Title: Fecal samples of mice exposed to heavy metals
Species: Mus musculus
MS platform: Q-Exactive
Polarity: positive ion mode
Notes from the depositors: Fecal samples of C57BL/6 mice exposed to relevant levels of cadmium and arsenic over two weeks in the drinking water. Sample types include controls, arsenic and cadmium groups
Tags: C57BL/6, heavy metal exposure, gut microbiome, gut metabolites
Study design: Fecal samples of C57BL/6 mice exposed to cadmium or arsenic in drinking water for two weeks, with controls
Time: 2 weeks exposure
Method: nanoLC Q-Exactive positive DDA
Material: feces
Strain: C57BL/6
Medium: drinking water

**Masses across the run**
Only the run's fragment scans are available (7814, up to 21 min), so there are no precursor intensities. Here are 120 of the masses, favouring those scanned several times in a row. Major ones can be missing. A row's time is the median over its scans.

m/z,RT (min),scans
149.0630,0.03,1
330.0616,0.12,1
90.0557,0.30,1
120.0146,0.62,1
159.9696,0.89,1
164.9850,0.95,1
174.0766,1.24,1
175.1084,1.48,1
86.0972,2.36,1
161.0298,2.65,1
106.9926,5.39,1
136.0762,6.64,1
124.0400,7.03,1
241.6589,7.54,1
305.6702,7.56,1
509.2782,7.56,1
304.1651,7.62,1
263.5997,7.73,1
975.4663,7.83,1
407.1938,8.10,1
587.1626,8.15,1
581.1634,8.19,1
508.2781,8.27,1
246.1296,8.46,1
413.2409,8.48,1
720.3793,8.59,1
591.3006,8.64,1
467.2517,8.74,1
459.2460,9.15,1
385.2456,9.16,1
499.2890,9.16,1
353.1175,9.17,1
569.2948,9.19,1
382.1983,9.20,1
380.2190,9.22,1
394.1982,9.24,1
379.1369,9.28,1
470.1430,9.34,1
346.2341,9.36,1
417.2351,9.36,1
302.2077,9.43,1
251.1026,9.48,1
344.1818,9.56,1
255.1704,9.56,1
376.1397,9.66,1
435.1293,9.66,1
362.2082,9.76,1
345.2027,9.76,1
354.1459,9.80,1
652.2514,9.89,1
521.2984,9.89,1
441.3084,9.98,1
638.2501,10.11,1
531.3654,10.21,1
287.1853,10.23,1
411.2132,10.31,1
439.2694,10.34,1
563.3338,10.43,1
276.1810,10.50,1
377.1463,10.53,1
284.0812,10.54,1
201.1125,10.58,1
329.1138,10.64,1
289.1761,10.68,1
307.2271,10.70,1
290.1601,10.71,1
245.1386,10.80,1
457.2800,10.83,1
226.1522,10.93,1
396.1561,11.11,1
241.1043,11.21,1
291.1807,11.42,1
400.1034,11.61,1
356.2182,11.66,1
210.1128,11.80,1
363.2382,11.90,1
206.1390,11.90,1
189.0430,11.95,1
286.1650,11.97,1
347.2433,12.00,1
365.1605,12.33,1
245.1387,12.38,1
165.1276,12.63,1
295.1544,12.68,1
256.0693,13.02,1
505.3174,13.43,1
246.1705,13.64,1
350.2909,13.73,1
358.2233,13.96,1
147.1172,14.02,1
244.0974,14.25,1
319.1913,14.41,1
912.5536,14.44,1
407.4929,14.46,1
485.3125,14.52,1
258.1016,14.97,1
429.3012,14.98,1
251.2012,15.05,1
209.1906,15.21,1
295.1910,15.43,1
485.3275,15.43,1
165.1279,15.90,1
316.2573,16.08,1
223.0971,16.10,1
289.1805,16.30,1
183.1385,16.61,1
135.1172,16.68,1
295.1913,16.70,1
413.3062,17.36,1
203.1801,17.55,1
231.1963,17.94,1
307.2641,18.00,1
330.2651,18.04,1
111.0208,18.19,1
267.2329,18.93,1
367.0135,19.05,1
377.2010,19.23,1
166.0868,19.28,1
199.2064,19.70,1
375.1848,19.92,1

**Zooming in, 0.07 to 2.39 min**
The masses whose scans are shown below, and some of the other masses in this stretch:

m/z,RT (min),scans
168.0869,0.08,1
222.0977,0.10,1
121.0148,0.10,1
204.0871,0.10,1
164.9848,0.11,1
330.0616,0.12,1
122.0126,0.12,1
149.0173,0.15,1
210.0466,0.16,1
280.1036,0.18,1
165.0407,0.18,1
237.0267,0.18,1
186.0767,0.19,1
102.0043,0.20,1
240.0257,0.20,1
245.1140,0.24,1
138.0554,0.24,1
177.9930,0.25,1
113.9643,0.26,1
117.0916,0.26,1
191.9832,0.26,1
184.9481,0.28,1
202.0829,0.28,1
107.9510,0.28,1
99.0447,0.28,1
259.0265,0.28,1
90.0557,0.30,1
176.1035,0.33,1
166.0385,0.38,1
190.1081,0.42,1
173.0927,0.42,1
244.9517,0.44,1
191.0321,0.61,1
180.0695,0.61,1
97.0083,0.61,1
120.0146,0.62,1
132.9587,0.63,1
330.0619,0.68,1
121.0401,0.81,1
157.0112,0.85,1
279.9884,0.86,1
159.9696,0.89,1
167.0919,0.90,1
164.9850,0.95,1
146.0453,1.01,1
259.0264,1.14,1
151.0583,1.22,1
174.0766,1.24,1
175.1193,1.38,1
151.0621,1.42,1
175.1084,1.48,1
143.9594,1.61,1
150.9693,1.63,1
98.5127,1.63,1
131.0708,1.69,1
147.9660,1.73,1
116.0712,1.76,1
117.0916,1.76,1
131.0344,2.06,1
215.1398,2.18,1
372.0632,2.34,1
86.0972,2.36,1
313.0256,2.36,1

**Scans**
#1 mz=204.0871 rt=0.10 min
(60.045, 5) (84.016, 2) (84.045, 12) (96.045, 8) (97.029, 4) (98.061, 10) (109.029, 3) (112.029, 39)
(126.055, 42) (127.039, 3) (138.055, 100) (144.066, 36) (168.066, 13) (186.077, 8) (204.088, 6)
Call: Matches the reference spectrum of N-acetylglucosamine. Formula C8H15NO6, ion [M+H-H2O]+, structure O1C(O)C(NC(C)=O)C(O)C(O)C1CO. The spectrum does not separate it from N-Acetyl-D-Mannosamine (CC(O)=NC(C=O)C(O)C(O)C(O)CO). (Organooxygen compounds).
Assigned peaks:
60.045 C2H6NO+ loss of C6H8O4
84.045 C4H6NO+ loss of C4H8O4
96.045 C5H6NO+ loss of C3H8O4
97.029 C5H5O2+ loss of C3H9NO3
98.061 C5H8NO+ loss of C3H6O4
109.029 C6H5O2+
126.055 C6H8NO2+ loss of C2H6O3
127.039 C6H7O3+ loss of C2H7NO2
138.055 C7H8NO2+
144.066 C6H10NO3+ loss of C2H4O2
168.066 C8H10NO3+ loss of 2 H2O
186.077 C8H12NO4+ loss of H2O
204.088 precursor

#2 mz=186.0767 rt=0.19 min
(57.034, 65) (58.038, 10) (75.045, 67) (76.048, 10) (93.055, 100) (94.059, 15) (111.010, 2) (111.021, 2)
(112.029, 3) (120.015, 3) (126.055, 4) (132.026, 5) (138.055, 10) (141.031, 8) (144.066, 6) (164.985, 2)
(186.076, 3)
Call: Ion formula probably C8H12NO4+. (p = 0.77).
Assigned peaks:
57.034 C3H5O+ loss of C5H7NO3
75.045 C3H7O2+ loss of C5H5NO2
93.055 C3H9O3+ loss of C5H3NO
138.055 C7H8NO2+ loss of CH4O2
144.066 C6H10NO3+ loss of C2H2O
186.076 precursor

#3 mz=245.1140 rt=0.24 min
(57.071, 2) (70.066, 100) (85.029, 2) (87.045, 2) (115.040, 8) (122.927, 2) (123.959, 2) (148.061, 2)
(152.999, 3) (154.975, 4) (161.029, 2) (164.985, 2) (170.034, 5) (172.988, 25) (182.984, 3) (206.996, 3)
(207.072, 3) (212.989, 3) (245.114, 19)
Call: Ion formula probably C10H17N2O5+. (p = 0.57). Class: Carboxylic acids and derivatives.
Assigned peaks:
70.066 C4H8N+ loss of C6H9NO5
115.040 C5H7O3+ loss of C5H10N2O2
245.114 precursor
Ranked candidates for C10H16N2O5 [M+H]+:
Prolylglutamic acid, O=C(O)CCC(NC(=O)C1CCCN1)C(=O)O 31%
none of these 69%

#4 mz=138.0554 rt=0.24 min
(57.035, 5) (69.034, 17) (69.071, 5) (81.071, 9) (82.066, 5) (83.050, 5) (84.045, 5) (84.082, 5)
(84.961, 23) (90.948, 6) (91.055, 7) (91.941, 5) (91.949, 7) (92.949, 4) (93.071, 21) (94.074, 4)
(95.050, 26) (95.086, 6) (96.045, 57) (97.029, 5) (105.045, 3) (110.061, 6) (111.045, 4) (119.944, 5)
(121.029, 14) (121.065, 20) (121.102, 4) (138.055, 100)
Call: Ion formula C7H8NO2+; adduct and structure open. (p = 0.94).
Assigned peaks:
57.035 C3H5O+ loss of C4H3NO
69.034 C4H5O+ loss of C3H3NO
82.066 C5H8N+ loss of C2O2
83.050 C5H7O+ loss of C2HNO
84.045 C4H6NO+ loss of C3H2O
95.050 C6H7O+ loss of HNCO
96.045 C5H6NO+ loss of C2H2O
97.029 C5H5O2+ loss of C2H3N
110.061 C6H8NO+ loss of CO
111.045 C6H7O2+ loss of HCN
121.029 C7H5O2+ loss of NH3
138.055 precursor

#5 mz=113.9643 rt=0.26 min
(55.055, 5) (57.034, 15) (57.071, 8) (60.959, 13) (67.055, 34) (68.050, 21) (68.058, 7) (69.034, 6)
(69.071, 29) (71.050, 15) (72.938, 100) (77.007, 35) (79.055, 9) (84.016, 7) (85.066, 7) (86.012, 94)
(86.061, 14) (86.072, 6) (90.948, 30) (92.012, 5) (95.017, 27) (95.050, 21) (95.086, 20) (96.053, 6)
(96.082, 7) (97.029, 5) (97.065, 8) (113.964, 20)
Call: Reads as iron adduct ion (FeC2H4NO+). A better scan would help confirm this. (p = 0.95)

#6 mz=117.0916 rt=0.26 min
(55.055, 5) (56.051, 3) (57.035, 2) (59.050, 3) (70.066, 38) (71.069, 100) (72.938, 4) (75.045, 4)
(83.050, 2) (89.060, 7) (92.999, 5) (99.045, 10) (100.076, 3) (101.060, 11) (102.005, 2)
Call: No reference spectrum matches. Formula: undetermined. By mass alone: 101.060 C5H9O2+, 89.060 C4H9O2+, 70.066 C4H8N+.

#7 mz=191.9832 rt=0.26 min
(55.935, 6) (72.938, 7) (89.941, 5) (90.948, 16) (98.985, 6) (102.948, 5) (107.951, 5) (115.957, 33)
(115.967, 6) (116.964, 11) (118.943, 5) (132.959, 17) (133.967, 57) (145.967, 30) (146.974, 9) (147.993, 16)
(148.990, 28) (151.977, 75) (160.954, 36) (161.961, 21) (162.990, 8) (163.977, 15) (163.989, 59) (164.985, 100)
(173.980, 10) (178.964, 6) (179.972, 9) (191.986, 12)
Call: Likely inorganic or metal-containing ion. (p = 0.80)

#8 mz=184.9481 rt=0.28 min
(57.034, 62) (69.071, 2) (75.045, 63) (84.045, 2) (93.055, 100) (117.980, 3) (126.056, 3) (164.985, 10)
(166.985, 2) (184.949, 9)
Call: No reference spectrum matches. Formula: undetermined.

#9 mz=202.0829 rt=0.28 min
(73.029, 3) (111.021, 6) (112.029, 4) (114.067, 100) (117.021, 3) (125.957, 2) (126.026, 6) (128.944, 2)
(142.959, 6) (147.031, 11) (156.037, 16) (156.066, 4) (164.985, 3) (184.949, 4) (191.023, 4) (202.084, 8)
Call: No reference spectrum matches. Formula candidates: C7H12N3O4+ 0.11. By mass alone: 114.067 C4H8N3O+.

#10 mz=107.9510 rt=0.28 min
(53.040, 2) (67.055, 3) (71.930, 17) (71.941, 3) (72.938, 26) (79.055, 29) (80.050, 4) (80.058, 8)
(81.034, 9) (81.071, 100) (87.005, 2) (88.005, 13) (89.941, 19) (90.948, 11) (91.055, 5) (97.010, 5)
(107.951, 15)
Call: Reads as iron adduct ion (FeH4O3+). (p = 0.97)

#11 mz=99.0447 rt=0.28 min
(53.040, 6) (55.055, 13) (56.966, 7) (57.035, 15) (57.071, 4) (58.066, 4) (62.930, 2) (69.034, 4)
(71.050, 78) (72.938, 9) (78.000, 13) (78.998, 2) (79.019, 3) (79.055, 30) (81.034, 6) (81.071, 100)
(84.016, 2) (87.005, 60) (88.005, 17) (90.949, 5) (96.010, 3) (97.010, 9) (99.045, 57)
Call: Ion formula probably C5H7O2+.

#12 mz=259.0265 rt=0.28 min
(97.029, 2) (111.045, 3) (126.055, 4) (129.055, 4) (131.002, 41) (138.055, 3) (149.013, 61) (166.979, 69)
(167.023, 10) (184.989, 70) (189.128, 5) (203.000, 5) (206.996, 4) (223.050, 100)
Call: Likely metal adduct ion. (p = 0.57)

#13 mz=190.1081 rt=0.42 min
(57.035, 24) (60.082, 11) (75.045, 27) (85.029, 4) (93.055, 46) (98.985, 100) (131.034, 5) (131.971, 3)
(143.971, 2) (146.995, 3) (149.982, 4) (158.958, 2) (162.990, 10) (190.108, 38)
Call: Ion formula probably C8H16NO4+.

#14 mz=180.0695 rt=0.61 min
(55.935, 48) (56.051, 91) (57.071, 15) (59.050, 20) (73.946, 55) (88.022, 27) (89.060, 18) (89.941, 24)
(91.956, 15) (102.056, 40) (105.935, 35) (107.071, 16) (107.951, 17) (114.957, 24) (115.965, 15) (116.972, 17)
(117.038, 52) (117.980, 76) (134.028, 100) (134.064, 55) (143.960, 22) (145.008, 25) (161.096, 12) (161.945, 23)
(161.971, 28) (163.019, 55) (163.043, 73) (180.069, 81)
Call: Likely formula C6H13NO3S ([M+H]+, ion C6H14NO3S+). (p = 0.82).
Assigned peaks:
56.051 C3H6N+ loss of C3H8O3S
57.071 C4H9+ loss of C2H5NO3S
59.050 C3H7O+ loss of C3H7NO2S
88.022 C3H6NS+ loss of C3H8O3
89.060 C4H9O2+ loss of C2H5NOS
102.056 C4H8NO2+ loss of C2H6OS
107.071 C4H11O3+ loss of C2H3NS
117.038 C5H9OS+ loss of CH5NO2
134.028 C4H8NO2S+ loss of C2H6O
134.064 C5H12NOS+ loss of CH2O2
163.043 C6H11O3S+ loss of NH3
180.069 precursor

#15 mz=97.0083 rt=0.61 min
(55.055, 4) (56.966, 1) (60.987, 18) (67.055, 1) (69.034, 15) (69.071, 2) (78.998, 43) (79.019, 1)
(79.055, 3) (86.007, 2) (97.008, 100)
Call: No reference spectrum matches. Formula: undetermined. Losses from the precursor: H2O to 78.998, 2 H2O to 60.987.

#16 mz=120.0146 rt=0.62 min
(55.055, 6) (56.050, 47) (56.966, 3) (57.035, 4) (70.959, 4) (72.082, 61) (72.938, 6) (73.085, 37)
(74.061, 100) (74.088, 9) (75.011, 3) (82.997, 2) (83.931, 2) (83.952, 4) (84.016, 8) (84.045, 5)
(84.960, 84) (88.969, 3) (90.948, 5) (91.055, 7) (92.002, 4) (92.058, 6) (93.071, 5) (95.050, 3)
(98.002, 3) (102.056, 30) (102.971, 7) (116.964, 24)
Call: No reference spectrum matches. Formula: undetermined.

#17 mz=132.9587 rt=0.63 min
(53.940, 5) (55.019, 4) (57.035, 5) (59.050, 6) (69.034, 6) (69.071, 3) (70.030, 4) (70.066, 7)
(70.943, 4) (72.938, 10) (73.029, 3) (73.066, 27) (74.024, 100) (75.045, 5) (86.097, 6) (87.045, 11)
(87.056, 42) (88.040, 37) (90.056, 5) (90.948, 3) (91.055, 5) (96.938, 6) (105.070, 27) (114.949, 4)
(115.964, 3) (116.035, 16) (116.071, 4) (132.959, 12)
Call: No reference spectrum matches. Formula: undetermined.

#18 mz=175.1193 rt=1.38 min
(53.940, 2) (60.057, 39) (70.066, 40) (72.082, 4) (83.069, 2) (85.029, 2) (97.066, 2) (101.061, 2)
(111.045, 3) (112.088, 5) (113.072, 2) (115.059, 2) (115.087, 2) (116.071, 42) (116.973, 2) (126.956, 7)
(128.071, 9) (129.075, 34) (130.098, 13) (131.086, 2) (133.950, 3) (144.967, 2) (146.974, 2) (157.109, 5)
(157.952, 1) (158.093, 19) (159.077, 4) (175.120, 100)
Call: Likely formula C6H14N4O2 ([M+H]+, ion C6H15N4O2+). (p = 0.98).
Assigned peaks:
70.066 C4H8N+ loss of C2H7N3O2
72.082 C4H10N+ loss of C2H5N3O2
112.088 C5H10N3+ loss of CH5NO2
115.087 C5H11N2O+ loss of CH4N2O
116.071 C5H10NO2+ loss of CH5N3
130.098 C5H12N3O+ loss of CH3NO
157.109 C6H13N4O+ loss of H2O
158.093 C6H12N3O2+ loss of NH3
175.120 precursor
Ranked candidates for C6H14N4O2 [M+H]+:
Arginine, NC(N)=NCCCC(N)C(=O)O 49%
none of these 51%

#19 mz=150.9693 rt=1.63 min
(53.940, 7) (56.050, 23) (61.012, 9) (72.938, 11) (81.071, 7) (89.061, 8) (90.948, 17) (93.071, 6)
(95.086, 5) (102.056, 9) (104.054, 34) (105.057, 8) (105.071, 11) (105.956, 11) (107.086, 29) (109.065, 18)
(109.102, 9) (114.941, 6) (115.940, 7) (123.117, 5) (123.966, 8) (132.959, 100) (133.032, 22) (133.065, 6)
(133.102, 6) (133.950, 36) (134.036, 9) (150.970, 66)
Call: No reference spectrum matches. Formula: undetermined. Losses from the precursor: H2O to 132.959, C2H4O2 to 90.948.

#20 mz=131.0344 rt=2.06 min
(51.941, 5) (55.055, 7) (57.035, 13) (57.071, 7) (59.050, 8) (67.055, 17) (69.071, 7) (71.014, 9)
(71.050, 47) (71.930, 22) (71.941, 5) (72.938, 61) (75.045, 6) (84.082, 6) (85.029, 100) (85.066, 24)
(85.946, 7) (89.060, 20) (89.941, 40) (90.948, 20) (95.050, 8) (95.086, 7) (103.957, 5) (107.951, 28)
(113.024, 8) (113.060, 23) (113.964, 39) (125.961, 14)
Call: Ion formula C5H7O4+; adduct and structure open. Much of the strong signal is not assigned to this ion.

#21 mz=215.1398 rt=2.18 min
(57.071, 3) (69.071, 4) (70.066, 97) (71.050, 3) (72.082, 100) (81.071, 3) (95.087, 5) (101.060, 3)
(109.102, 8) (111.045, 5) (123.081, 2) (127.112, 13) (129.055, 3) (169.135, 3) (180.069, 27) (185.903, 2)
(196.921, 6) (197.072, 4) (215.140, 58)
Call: Likely formula C10H18N2O3 ([M+H]+, ion C10H19N2O3+). (p = 0.97). Class: Carboxylic acids and derivatives.
Assigned peaks:
70.066 C4H8N+ loss of C6H11NO3
72.082 C4H10N+ loss of C6H9NO3
95.087 C7H11+ loss of C3H8N2O3
109.102 C8H13+ loss of C2H6N2O3
111.045 C6H7O2+ loss of C4H12N2O
127.112 C8H15O+ loss of C2H4N2O2
215.140 precursor

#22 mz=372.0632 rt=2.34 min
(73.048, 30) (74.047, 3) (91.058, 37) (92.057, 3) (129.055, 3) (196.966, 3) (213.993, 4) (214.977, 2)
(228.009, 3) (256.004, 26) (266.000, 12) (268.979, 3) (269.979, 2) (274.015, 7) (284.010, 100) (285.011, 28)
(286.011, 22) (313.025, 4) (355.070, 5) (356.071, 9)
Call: Reads as iron adduct ion (FeC12H25O7Cl+). (p = 0.51)

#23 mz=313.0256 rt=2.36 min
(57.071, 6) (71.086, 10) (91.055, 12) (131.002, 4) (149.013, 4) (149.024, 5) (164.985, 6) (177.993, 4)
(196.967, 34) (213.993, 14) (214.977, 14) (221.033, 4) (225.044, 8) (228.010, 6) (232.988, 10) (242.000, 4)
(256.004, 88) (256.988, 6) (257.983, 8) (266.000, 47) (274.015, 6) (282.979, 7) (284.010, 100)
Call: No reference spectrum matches. Formula: undetermined. By mass alone: 91.055 C7H7+, 71.086 C5H11+, 57.071 C4H9+.

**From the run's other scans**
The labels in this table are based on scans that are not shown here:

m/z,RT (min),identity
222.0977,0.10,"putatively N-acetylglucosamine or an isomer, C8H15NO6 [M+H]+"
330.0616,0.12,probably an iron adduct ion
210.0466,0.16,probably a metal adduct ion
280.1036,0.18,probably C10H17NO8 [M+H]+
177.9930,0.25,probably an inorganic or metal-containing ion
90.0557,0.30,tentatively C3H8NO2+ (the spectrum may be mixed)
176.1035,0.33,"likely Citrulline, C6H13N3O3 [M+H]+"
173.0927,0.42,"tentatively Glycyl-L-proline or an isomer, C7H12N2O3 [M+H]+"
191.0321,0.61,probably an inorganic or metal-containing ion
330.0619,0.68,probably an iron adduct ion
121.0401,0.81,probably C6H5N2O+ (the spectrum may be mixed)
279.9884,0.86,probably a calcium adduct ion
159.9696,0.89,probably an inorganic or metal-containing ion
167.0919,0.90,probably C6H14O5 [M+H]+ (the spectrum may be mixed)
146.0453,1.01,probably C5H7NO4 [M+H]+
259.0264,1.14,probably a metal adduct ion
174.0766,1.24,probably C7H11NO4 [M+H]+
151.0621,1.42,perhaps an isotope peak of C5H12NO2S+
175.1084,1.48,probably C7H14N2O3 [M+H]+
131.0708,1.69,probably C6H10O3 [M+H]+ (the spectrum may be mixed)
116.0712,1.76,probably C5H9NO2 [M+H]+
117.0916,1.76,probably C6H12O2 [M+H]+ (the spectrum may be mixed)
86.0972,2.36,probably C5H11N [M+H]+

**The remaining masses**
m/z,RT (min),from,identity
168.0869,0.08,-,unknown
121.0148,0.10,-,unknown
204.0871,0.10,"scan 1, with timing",probably [M+H-H2O]+ of the molecule that gives 222.0977 (putatively N-acetylglucosamine or an isomer)
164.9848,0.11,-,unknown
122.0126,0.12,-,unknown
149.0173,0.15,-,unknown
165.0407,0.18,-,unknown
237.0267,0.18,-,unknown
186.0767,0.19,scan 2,tentatively C8H12NO4+
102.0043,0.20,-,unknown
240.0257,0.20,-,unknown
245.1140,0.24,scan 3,tentatively C10H17N2O5+
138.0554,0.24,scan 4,C7H8NO2+
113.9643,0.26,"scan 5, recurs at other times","probably an iron adduct ion (perhaps background, or a peak's tail)"
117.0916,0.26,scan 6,unknown
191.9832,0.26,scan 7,probably an inorganic or metal-containing ion
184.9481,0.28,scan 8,unknown
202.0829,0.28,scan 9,unknown
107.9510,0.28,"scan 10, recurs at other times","probably an iron adduct ion (perhaps background, or a peak's tail)"
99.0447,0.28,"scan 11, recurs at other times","tentatively C5H7O2+ (perhaps background, or a peak's tail)"
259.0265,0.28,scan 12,probably a metal adduct ion
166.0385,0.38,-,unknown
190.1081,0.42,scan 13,tentatively C8H16NO4+
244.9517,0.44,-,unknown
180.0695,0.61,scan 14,probably C6H13NO3S [M+H]+
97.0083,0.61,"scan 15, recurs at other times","unknown (perhaps background, or a peak's tail)"
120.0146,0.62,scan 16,unknown
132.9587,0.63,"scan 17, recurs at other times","unknown (perhaps background, or a peak's tail)"
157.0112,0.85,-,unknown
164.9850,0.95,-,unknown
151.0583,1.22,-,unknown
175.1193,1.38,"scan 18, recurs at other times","probably C6H14N4O2 [M+H]+ (perhaps background, or a peak's tail)"
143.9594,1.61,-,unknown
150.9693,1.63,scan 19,unknown
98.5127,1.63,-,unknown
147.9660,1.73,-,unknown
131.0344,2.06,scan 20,probably C5H7O4+ (the spectrum may be mixed)
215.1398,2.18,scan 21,probably C10H18N2O3 [M+H]+
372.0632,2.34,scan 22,probably an iron adduct ion
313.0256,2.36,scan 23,unknown

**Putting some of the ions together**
- At 0.10 min, 2 masses probably come from one molecule, putatively N-acetylglucosamine or an isomer (C8H15NO6): 222.0977 [M+H]+ and 204.0871 [M+H-H2O]+.